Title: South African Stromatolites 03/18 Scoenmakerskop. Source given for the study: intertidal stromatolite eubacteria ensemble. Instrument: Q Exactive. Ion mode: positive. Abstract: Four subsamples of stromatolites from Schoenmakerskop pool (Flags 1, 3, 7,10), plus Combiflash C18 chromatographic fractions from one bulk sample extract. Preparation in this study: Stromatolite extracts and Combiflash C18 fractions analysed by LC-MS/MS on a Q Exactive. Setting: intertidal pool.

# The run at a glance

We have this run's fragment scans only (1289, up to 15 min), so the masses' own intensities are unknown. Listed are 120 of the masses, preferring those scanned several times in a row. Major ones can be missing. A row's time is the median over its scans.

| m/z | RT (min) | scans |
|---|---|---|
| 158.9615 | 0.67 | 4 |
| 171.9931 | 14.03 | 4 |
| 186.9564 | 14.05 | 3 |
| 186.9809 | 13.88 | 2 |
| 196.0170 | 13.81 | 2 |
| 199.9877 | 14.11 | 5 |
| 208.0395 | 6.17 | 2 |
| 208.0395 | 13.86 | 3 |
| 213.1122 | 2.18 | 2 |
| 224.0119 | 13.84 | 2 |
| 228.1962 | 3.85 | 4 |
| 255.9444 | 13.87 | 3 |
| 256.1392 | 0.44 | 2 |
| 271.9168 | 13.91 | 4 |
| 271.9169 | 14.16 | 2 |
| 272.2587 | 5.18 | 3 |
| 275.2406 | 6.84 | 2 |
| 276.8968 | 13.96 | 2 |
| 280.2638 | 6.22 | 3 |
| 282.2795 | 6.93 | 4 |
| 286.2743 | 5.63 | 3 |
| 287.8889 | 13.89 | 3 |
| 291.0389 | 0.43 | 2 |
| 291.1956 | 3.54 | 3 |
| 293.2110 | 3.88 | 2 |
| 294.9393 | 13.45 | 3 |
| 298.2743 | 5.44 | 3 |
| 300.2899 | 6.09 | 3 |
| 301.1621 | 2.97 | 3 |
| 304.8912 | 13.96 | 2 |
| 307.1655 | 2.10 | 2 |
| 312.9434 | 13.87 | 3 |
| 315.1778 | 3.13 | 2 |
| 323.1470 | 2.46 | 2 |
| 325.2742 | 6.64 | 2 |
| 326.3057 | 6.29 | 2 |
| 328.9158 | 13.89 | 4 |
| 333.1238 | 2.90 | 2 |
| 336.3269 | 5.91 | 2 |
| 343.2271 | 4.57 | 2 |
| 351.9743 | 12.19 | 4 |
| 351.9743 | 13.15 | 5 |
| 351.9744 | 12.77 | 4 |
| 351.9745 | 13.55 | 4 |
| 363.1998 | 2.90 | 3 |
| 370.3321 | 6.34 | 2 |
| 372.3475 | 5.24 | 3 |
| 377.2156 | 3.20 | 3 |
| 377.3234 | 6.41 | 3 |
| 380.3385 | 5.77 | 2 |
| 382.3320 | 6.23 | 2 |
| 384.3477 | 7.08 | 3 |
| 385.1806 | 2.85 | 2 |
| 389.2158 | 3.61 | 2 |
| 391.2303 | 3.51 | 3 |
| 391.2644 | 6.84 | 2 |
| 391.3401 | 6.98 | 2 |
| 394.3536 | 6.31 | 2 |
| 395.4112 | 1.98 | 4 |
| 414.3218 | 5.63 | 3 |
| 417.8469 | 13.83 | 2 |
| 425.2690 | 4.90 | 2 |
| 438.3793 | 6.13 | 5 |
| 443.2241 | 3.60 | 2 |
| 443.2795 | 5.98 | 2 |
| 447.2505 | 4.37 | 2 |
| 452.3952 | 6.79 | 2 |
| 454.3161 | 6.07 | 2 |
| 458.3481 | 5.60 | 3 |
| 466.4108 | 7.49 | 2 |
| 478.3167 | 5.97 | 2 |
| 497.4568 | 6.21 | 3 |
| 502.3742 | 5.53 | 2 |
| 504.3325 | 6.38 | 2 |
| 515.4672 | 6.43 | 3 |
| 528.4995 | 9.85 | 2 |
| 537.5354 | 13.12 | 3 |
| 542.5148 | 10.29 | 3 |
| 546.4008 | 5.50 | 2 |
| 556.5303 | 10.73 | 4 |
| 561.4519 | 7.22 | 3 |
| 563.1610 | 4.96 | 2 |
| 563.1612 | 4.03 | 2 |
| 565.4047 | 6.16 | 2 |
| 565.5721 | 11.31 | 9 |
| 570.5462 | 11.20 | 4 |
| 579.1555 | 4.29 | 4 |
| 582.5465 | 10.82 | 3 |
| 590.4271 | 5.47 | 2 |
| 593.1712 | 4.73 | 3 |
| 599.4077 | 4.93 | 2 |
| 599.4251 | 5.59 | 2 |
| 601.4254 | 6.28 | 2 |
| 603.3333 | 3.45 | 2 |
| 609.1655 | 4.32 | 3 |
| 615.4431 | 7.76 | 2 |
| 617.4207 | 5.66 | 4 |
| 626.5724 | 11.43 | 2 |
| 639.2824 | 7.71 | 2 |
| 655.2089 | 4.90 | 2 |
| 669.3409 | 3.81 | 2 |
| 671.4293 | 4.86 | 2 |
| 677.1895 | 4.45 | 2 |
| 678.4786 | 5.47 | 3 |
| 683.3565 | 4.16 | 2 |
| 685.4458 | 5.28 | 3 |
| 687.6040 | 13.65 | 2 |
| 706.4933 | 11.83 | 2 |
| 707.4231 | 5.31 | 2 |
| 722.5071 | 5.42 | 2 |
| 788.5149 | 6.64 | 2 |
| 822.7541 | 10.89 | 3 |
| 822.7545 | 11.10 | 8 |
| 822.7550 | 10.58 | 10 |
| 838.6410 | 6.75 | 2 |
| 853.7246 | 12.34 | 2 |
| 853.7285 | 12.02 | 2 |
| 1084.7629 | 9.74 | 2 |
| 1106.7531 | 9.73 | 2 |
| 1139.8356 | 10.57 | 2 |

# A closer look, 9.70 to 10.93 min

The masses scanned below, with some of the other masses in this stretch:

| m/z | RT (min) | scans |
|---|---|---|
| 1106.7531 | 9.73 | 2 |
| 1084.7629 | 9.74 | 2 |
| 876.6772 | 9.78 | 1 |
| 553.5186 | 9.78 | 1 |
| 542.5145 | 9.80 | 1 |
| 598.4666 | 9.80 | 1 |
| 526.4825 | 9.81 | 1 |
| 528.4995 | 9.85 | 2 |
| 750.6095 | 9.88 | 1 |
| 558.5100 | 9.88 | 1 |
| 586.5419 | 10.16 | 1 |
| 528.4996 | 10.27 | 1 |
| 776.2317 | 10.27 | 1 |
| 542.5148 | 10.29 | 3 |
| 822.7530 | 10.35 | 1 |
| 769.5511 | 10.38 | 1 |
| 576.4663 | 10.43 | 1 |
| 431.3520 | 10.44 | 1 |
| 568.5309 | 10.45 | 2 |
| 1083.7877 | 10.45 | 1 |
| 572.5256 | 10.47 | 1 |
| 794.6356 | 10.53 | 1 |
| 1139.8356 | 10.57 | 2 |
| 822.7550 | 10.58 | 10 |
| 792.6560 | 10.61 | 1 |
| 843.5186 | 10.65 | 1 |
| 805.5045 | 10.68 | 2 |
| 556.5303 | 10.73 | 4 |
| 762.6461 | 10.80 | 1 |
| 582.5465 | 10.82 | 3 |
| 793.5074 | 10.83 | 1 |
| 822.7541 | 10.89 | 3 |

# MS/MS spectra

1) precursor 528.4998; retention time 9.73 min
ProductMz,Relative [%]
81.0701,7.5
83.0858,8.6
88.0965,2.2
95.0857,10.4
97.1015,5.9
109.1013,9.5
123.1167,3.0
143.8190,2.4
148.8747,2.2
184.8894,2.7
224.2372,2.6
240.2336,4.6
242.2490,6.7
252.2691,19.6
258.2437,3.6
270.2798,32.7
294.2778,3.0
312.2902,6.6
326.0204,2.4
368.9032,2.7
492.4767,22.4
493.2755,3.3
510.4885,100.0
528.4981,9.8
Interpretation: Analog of Cer 32:0;O2; mass difference +15.9949, +O. (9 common, 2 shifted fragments) Formula C32H65NO4, [M+H]+. Most simply an extra oxygen (hydroxylated or oxidized form), position undetermined. The formula is firmer than the structure.
Fragment ions: m/z 528.4981 C32H66NO4+ (precursor) | m/z 510.4885 C32H64NO3+ | m/z 492.4767 C32H62NO2+ | m/z 270.2798 C17H36NO+ | m/z 258.2437 C15H32NO2+ | m/z 252.2691 C17H34N+ | m/z 242.2490 C15H32NO+ | m/z 123.1167 C9H15+ | m/z 109.1013 C8H13+ | m/z 97.1015 C7H13+ | m/z 95.0857 C7H11+ | m/z 83.0858 C6H11+ | m/z 81.0701 C6H9+

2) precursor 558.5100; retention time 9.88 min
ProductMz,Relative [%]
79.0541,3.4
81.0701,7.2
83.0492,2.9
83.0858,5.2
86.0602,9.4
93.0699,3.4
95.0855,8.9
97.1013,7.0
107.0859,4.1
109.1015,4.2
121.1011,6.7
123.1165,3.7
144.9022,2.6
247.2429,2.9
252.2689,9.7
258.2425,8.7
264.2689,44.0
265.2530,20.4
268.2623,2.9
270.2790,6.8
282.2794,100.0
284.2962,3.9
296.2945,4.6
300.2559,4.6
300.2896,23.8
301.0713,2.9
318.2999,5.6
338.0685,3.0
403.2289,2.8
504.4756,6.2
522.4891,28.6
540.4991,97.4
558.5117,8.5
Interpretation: Probably Cer 33:0;O4, C33H67NO5, as [M+H]+. Estimated probability 0.88.
Fragment ions: m/z 558.5117 C33H68NO5+ (precursor) | m/z 540.4991 C33H66NO4+ | m/z 522.4891 C33H64NO3+ | m/z 318.2999 C18H40NO3+ | m/z 300.2896 C18H38NO2+ | m/z 296.2945 C19H38NO+ | m/z 282.2794 C18H36NO+ | m/z 270.2790 C17H36NO+ | m/z 265.2530 C18H33O+ | m/z 264.2689 C18H34N+ | m/z 258.2425 C15H32NO2+ | m/z 252.2689 C17H34N+ | m/z 121.1011 C9H13+ | m/z 109.1015 C8H13+ | m/z 107.0859 C8H11+ | m/z 97.1013 C7H13+ | m/z 95.0855 C7H11+ | m/z 86.0602 C4H8NO+ | m/z 83.0858 C6H11+ | m/z 81.0701 C6H9+

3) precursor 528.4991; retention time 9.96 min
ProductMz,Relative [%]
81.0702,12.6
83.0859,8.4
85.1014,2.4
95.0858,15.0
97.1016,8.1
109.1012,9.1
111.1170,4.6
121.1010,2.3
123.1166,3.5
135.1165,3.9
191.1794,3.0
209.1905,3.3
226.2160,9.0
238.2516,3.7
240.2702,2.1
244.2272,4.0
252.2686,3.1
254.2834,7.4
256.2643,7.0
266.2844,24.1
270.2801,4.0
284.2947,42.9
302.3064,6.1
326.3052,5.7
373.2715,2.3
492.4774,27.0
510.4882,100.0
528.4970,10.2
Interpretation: Ion C32H66NO4+, likely [M+H]+ of C32H65NO4; structure open. Estimated probability 0.98. Likely class: Sphingolipids.
Fragment ions: m/z 528.4970 C32H66NO4+ (precursor) | m/z 510.4882 C32H64NO3+ | m/z 492.4774 C32H62NO2+ | m/z 326.3052 C20H40NO2+ | m/z 302.3064 C18H40NO2+ | m/z 284.2947 C18H38NO+ | m/z 270.2801 C17H36NO+ | m/z 266.2844 C18H36N+ | m/z 256.2643 C16H34NO+ | m/z 254.2834 C17H36N+ | m/z 226.2160 C14H28NO+ | m/z 111.1170 C8H15+ | m/z 109.1012 C8H13+ | m/z 97.1016 C7H13+ | m/z 95.0858 C7H11+ | m/z 83.0859 C6H11+ | m/z 81.0702 C6H9+

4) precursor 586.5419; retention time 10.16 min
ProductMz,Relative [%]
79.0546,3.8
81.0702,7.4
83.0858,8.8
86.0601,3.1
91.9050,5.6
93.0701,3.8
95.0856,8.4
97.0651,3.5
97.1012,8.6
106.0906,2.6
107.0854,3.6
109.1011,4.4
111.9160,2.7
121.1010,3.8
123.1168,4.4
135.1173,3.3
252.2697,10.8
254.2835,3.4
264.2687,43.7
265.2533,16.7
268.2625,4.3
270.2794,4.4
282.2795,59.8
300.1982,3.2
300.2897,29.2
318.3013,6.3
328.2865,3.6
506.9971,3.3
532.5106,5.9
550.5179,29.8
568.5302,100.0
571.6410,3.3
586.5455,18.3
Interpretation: [M+H]+ of Cer 35:0;O4, C35H71NO5. Estimated probability 0.92.
Fragment ions: m/z 586.5455 C35H72NO5+ (precursor) | m/z 568.5302 C35H70NO4+ | m/z 550.5179 C35H68NO3+ | m/z 532.5106 C35H66NO2+ | m/z 318.3013 C18H40NO3+ | m/z 300.2897 C18H38NO2+ | m/z 282.2795 C18H36NO+ | m/z 270.2794 C17H36NO+ | m/z 265.2533 C18H33O+ | m/z 264.2687 C18H34N+ | m/z 252.2697 C17H34N+ | m/z 123.1168 C9H15+ | m/z 109.1011 C8H13+ | m/z 97.1012 C7H13+ | m/z 95.0856 C7H11+ | m/z 83.0858 C6H11+ | m/z 81.0702 C6H9+

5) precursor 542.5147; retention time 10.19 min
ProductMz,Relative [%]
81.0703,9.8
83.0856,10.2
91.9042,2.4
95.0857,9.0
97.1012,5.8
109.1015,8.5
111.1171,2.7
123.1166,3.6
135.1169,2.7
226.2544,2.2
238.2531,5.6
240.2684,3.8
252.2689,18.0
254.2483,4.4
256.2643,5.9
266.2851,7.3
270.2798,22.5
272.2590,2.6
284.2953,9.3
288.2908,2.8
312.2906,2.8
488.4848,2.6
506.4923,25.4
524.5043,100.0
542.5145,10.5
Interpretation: Ion C33H68NO4+, likely [M+H]+ of C33H67NO4; structure open. Estimated probability 0.98. Likely class: Sphingolipids.
Fragment ions: m/z 542.5145 C33H68NO4+ (precursor) | m/z 524.5043 C33H66NO3+ | m/z 506.4923 C33H64NO2+ | m/z 284.2953 C18H38NO+ | m/z 270.2798 C17H36NO+ | m/z 266.2851 C18H36N+ | m/z 256.2643 C16H34NO+ | m/z 254.2483 C16H32NO+ | m/z 252.2689 C17H34N+ | m/z 238.2531 C16H32N+ | m/z 109.1015 C8H13+ | m/z 97.1012 C7H13+ | m/z 95.0857 C7H11+ | m/z 83.0856 C6H11+ | m/z 81.0703 C6H9+

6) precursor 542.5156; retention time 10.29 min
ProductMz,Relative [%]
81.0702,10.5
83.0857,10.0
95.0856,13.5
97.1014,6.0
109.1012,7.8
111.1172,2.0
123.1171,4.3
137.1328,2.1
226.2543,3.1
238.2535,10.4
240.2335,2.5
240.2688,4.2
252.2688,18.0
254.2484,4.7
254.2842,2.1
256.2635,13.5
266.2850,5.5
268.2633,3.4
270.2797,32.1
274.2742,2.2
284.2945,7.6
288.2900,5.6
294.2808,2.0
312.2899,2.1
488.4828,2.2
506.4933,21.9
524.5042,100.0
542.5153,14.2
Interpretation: Ion C33H68NO4+, likely [M+H]+ of C33H67NO4; structure open. Estimated probability 0.98. Likely class: Sphingolipids.
Fragment ions: m/z 542.5153 C33H68NO4+ (precursor) | m/z 524.5042 C33H66NO3+ | m/z 506.4933 C33H64NO2+ | m/z 288.2900 C17H38NO2+ | m/z 284.2945 C18H38NO+ | m/z 270.2797 C17H36NO+ | m/z 266.2850 C18H36N+ | m/z 256.2635 C16H34NO+ | m/z 254.2484 C16H32NO+ | m/z 252.2688 C17H34N+ | m/z 240.2688 C16H34N+ | m/z 238.2535 C16H32N+ | m/z 123.1171 C9H15+ | m/z 109.1012 C8H13+ | m/z 97.1014 C7H13+ | m/z 95.0856 C7H11+ | m/z 83.0857 C6H11+ | m/z 81.0702 C6H9+

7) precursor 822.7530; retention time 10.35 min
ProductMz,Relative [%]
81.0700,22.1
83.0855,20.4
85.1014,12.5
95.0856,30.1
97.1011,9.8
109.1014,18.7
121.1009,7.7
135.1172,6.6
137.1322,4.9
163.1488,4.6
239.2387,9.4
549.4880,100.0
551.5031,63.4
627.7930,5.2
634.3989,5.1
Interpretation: triacylglycerol; TG 48:1; C51H96O6; [M+NH4]+. Only the total of carbons and double bonds is known.
Fragment ions: m/z 551.5031 C35H67O4+ | m/z 549.4880 C35H65O4+ | m/z 163.1488 C12H19+ | m/z 137.1322 C10H17+ | m/z 135.1172 C10H15+ | m/z 121.1009 C9H13+ | m/z 109.1014 C8H13+ | m/z 97.1011 C7H13+ | m/z 95.0856 C7H11+ | m/z 85.1014 C6H13+ | m/z 83.0855 C6H11+ | m/z 81.0700 C6H9+

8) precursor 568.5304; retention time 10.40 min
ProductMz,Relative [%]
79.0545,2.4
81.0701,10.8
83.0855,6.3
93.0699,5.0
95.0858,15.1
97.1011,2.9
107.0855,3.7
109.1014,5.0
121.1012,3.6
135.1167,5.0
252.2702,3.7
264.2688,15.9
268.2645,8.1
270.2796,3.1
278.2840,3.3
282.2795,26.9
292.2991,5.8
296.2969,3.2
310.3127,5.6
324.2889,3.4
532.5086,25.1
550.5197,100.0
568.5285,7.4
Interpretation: Ion C35H70NO4+, likely [M+H]+ of C35H69NO4; structure open. Estimated probability 0.97.
Fragment ions: m/z 568.5285 C35H70NO4+ (precursor) | m/z 550.5197 C35H68NO3+ | m/z 532.5086 C35H66NO2+ | m/z 292.2991 C20H38N+ | m/z 282.2795 C18H36NO+ | m/z 268.2645 C17H34NO+ | m/z 264.2688 C18H34N+ | m/z 135.1167 C10H15+ | m/z 109.1014 C8H13+ | m/z 95.0858 C7H11+ | m/z 93.0699 C7H9+ | m/z 83.0855 C6H11+ | m/z 81.0701 C6H9+

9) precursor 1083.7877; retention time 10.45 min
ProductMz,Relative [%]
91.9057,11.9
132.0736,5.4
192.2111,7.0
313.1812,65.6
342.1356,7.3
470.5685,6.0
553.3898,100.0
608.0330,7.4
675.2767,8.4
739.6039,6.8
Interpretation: Ion formula probably C60H116NaO10S2+. Another ion of the same compound would help confirm this. Some main peaks are unassigned, so the spectrum may be mixed.

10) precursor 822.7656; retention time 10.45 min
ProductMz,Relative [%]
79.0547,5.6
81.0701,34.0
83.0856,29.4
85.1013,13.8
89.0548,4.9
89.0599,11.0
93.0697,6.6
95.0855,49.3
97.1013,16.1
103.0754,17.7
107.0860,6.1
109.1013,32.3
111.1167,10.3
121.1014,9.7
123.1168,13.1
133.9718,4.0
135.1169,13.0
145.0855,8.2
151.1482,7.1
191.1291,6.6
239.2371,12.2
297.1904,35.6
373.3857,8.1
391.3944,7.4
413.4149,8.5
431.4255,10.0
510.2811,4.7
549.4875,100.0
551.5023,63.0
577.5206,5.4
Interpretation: Fragments with one fitting formula: 151.1482 C11H19+, 135.1169 C10H15+, 123.1168 C9H15+, 121.1014 C9H13+, 111.1167 C8H15+, 109.1013 C8H13+, 107.0860 C8H11+, 103.0754 C5H11O2+, 97.1013 C7H13+, 95.0855 C7H11+, 93.0697 C7H9+, 89.0599 C4H9O2+, 85.1013 C6H13+, 83.0856 C6H11+, 81.0701 C6H9+, 79.0547 C6H7+.

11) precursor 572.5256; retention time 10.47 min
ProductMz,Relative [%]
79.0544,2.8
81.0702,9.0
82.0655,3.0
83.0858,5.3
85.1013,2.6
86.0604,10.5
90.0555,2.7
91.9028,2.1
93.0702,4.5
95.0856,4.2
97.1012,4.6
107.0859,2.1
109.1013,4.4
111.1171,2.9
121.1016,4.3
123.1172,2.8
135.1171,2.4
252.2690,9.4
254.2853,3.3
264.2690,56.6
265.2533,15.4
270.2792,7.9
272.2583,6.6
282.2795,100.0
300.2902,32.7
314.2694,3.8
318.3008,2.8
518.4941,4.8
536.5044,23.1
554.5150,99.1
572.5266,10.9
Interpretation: Ion C34H70NO5+, likely [M+H]+ of C34H69NO5; structure open. Estimated probability 0.98.
Fragment ions: m/z 572.5266 C34H70NO5+ (precursor) | m/z 554.5150 C34H68NO4+ | m/z 536.5044 C34H66NO3+ | m/z 518.4941 C34H64NO2+ | m/z 300.2902 C18H38NO2+ | m/z 282.2795 C18H36NO+ | m/z 272.2583 C16H34NO2+ | m/z 270.2792 C17H36NO+ | m/z 265.2533 C18H33O+ | m/z 264.2690 C18H34N+ | m/z 252.2690 C17H34N+ | m/z 121.1016 C9H13+ | m/z 109.1013 C8H13+ | m/z 97.1012 C7H13+ | m/z 95.0856 C7H11+ | m/z 93.0702 C7H9+ | m/z 86.0604 C4H8NO+ | m/z 83.0858 C6H11+ | m/z 81.0702 C6H9+

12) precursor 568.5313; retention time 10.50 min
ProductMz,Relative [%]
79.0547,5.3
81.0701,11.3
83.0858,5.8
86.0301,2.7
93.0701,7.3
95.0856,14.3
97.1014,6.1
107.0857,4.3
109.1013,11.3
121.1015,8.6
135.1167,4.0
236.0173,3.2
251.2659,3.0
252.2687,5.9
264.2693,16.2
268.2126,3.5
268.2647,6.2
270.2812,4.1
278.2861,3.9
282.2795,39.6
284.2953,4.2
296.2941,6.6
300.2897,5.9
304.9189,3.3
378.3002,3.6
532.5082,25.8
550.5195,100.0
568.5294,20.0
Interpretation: Ion C35H70NO4+, likely [M+H]+ of C35H69NO4; structure open. Estimated probability 0.97.
Fragment ions: m/z 568.5294 C35H70NO4+ (precursor) | m/z 550.5195 C35H68NO3+ | m/z 532.5082 C35H66NO2+ | m/z 300.2897 C18H38NO2+ | m/z 296.2941 C19H38NO+ | m/z 284.2953 C18H38NO+ | m/z 282.2795 C18H36NO+ | m/z 268.2647 C17H34NO+ | m/z 264.2693 C18H34N+ | m/z 252.2687 C17H34N+ | m/z 135.1167 C10H15+ | m/z 121.1015 C9H13+ | m/z 109.1013 C8H13+ | m/z 107.0857 C8H11+ | m/z 97.1014 C7H13+ | m/z 95.0856 C7H11+ | m/z 93.0701 C7H9+ | m/z 83.0858 C6H11+ | m/z 81.0701 C6H9+ | m/z 79.0547 C6H7+

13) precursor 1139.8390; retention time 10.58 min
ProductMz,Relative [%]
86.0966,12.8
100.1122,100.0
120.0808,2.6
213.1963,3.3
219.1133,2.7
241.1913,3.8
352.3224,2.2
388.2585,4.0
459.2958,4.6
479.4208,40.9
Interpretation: Fragments with one fitting formula: 100.1122 C6H14N+, 86.0966 C5H12N+.

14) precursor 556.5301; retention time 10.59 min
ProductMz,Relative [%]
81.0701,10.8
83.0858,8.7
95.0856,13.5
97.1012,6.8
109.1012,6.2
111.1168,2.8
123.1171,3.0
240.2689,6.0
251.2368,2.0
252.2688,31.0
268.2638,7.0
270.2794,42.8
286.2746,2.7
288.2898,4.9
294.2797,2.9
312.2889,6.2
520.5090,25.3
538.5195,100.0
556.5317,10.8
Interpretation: Ion C34H70NO4+, likely [M+H]+ of C34H69NO4; structure open. Estimated probability 0.98. Likely class: Sphingolipids.
Fragment ions: m/z 556.5317 C34H70NO4+ (precursor) | m/z 538.5195 C34H68NO3+ | m/z 520.5090 C34H66NO2+ | m/z 312.2889 C19H38NO2+ | m/z 288.2898 C17H38NO2+ | m/z 270.2794 C17H36NO+ | m/z 268.2638 C17H34NO+ | m/z 252.2688 C17H34N+ | m/z 240.2689 C16H34N+ | m/z 109.1012 C8H13+ | m/z 97.1012 C7H13+ | m/z 95.0856 C7H11+ | m/z 83.0858 C6H11+ | m/z 81.0701 C6H9+

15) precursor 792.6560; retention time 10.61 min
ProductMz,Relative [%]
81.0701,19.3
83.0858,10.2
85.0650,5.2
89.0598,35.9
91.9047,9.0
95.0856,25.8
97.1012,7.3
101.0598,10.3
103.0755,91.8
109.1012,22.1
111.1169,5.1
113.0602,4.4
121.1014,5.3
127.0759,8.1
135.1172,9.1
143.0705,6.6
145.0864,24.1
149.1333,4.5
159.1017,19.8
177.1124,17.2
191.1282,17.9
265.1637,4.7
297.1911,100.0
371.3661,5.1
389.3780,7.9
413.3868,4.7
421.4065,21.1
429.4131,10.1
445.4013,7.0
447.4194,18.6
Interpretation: Fragments with one fitting formula: 159.1017 C8H15O3+, 145.0864 C7H13O3+, 143.0705 C7H11O3+, 135.1172 C10H15+, 127.0759 C7H11O2+, 121.1014 C9H13+, 111.1169 C8H15+, 109.1012 C8H13+, 103.0755 C5H11O2+, 101.0598 C5H9O2+, 97.1012 C7H13+, 95.0856 C7H11+, 89.0598 C4H9O2+, 85.0650 C5H9O+, 83.0858 C6H11+, 81.0701 C6H9+.

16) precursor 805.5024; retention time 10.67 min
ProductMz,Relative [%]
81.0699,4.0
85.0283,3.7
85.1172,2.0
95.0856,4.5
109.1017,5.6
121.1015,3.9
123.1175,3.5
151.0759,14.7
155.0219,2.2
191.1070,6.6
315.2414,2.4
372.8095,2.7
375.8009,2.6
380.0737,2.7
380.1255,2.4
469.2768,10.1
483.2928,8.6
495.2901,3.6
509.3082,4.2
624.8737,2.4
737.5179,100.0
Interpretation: Fragments with one fitting formula: 151.0759 C9H11O2+, 109.1017 C8H13+.

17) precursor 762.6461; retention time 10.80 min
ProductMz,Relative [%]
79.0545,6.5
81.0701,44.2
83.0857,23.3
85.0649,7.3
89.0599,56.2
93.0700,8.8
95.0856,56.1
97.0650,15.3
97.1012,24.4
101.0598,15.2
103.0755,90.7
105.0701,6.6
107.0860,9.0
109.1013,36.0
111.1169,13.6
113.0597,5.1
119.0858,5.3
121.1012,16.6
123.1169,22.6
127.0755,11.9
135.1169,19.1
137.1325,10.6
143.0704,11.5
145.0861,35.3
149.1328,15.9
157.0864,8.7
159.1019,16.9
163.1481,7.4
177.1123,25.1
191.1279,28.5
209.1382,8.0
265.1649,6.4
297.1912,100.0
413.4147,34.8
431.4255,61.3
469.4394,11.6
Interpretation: Fragments with one fitting formula: 163.1481 C12H19+, 159.1019 C8H15O3+, 157.0864 C8H13O3+, 149.1328 C11H17+, 145.0861 C7H13O3+, 143.0704 C7H11O3+, 137.1325 C10H17+, 135.1169 C10H15+, 127.0755 C7H11O2+, 123.1169 C9H15+, 121.1012 C9H13+, 119.0858 C9H11+, 113.0597 C6H9O2+, 111.1169 C8H15+, 109.1013 C8H13+, 107.0860 C8H11+, 105.0701 C8H9+, 103.0755 C5H11O2+, 101.0598 C5H9O2+, 97.1012 C7H13+, 97.0650 C6H9O+, 95.0856 C7H11+, 93.0700 C7H9+, 89.0599 C4H9O2+, 85.0649 C5H9O+, 83.0857 C6H11+, 81.0701 C6H9+, 79.0545 C6H7+.

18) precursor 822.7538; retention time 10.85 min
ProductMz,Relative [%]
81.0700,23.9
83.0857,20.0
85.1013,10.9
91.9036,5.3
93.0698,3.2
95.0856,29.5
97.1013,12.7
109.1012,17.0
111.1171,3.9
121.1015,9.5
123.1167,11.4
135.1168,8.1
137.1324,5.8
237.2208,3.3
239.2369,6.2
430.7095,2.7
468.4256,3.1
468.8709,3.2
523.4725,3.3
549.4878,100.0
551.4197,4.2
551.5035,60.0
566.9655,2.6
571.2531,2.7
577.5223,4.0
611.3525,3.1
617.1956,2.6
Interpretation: Level 3: TG 48:1 | C51H96O6 | [M+NH4]+.
Fragment ions: m/z 577.5223 C37H69O4+ | m/z 551.5035 C35H67O4+ | m/z 549.4878 C35H65O4+ | m/z 239.2369 C16H31O+ | m/z 137.1324 C10H17+ | m/z 135.1168 C10H15+ | m/z 123.1167 C9H15+ | m/z 121.1015 C9H13+ | m/z 109.1012 C8H13+ | m/z 97.1013 C7H13+ | m/z 95.0856 C7H11+ | m/z 85.1013 C6H13+ | m/z 83.0857 C6H11+ | m/z 81.0700 C6H9+

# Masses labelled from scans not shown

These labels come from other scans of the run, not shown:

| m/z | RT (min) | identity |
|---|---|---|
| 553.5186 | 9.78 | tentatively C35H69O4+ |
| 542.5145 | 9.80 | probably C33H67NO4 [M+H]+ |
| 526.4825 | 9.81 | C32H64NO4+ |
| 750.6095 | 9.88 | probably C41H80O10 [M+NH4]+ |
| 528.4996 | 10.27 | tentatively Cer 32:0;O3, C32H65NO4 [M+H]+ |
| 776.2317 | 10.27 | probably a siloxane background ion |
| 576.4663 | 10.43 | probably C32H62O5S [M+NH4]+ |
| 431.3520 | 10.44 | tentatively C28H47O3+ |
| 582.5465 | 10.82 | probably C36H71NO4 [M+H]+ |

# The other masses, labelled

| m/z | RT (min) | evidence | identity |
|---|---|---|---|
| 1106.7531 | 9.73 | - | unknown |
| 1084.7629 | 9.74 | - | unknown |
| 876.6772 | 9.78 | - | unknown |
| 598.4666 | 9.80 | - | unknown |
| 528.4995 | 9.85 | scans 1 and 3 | probably C32H65NO4 [M+H]+ |
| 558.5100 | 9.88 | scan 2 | likely Cer 33:0;O4, C33H67NO5 [M+H]+ |
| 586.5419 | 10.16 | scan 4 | Cer 35:0;O4, C35H71NO5 [M+H]+ |
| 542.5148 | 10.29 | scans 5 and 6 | probably C33H67NO4 [M+H]+ |
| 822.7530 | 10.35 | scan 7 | TG 48:1, C51H96O6 [M+NH4]+ |
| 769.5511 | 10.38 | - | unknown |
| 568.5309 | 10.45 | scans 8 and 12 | probably C35H69NO4 [M+H]+ |
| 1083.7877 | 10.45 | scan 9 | tentatively C60H116NaO10S2+ (the spectrum may be mixed) |
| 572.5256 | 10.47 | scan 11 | probably C34H69NO5 [M+H]+ |
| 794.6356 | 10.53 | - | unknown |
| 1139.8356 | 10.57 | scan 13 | unknown |
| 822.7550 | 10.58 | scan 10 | unknown |
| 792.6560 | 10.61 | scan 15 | unknown |
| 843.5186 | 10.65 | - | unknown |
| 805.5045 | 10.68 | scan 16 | unknown |
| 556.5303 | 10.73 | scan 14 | probably C34H69NO4 [M+H]+ |
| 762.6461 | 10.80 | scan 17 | unknown |
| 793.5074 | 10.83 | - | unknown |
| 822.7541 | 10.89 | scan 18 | TG 48:1, C51H96O6 [M+NH4]+ |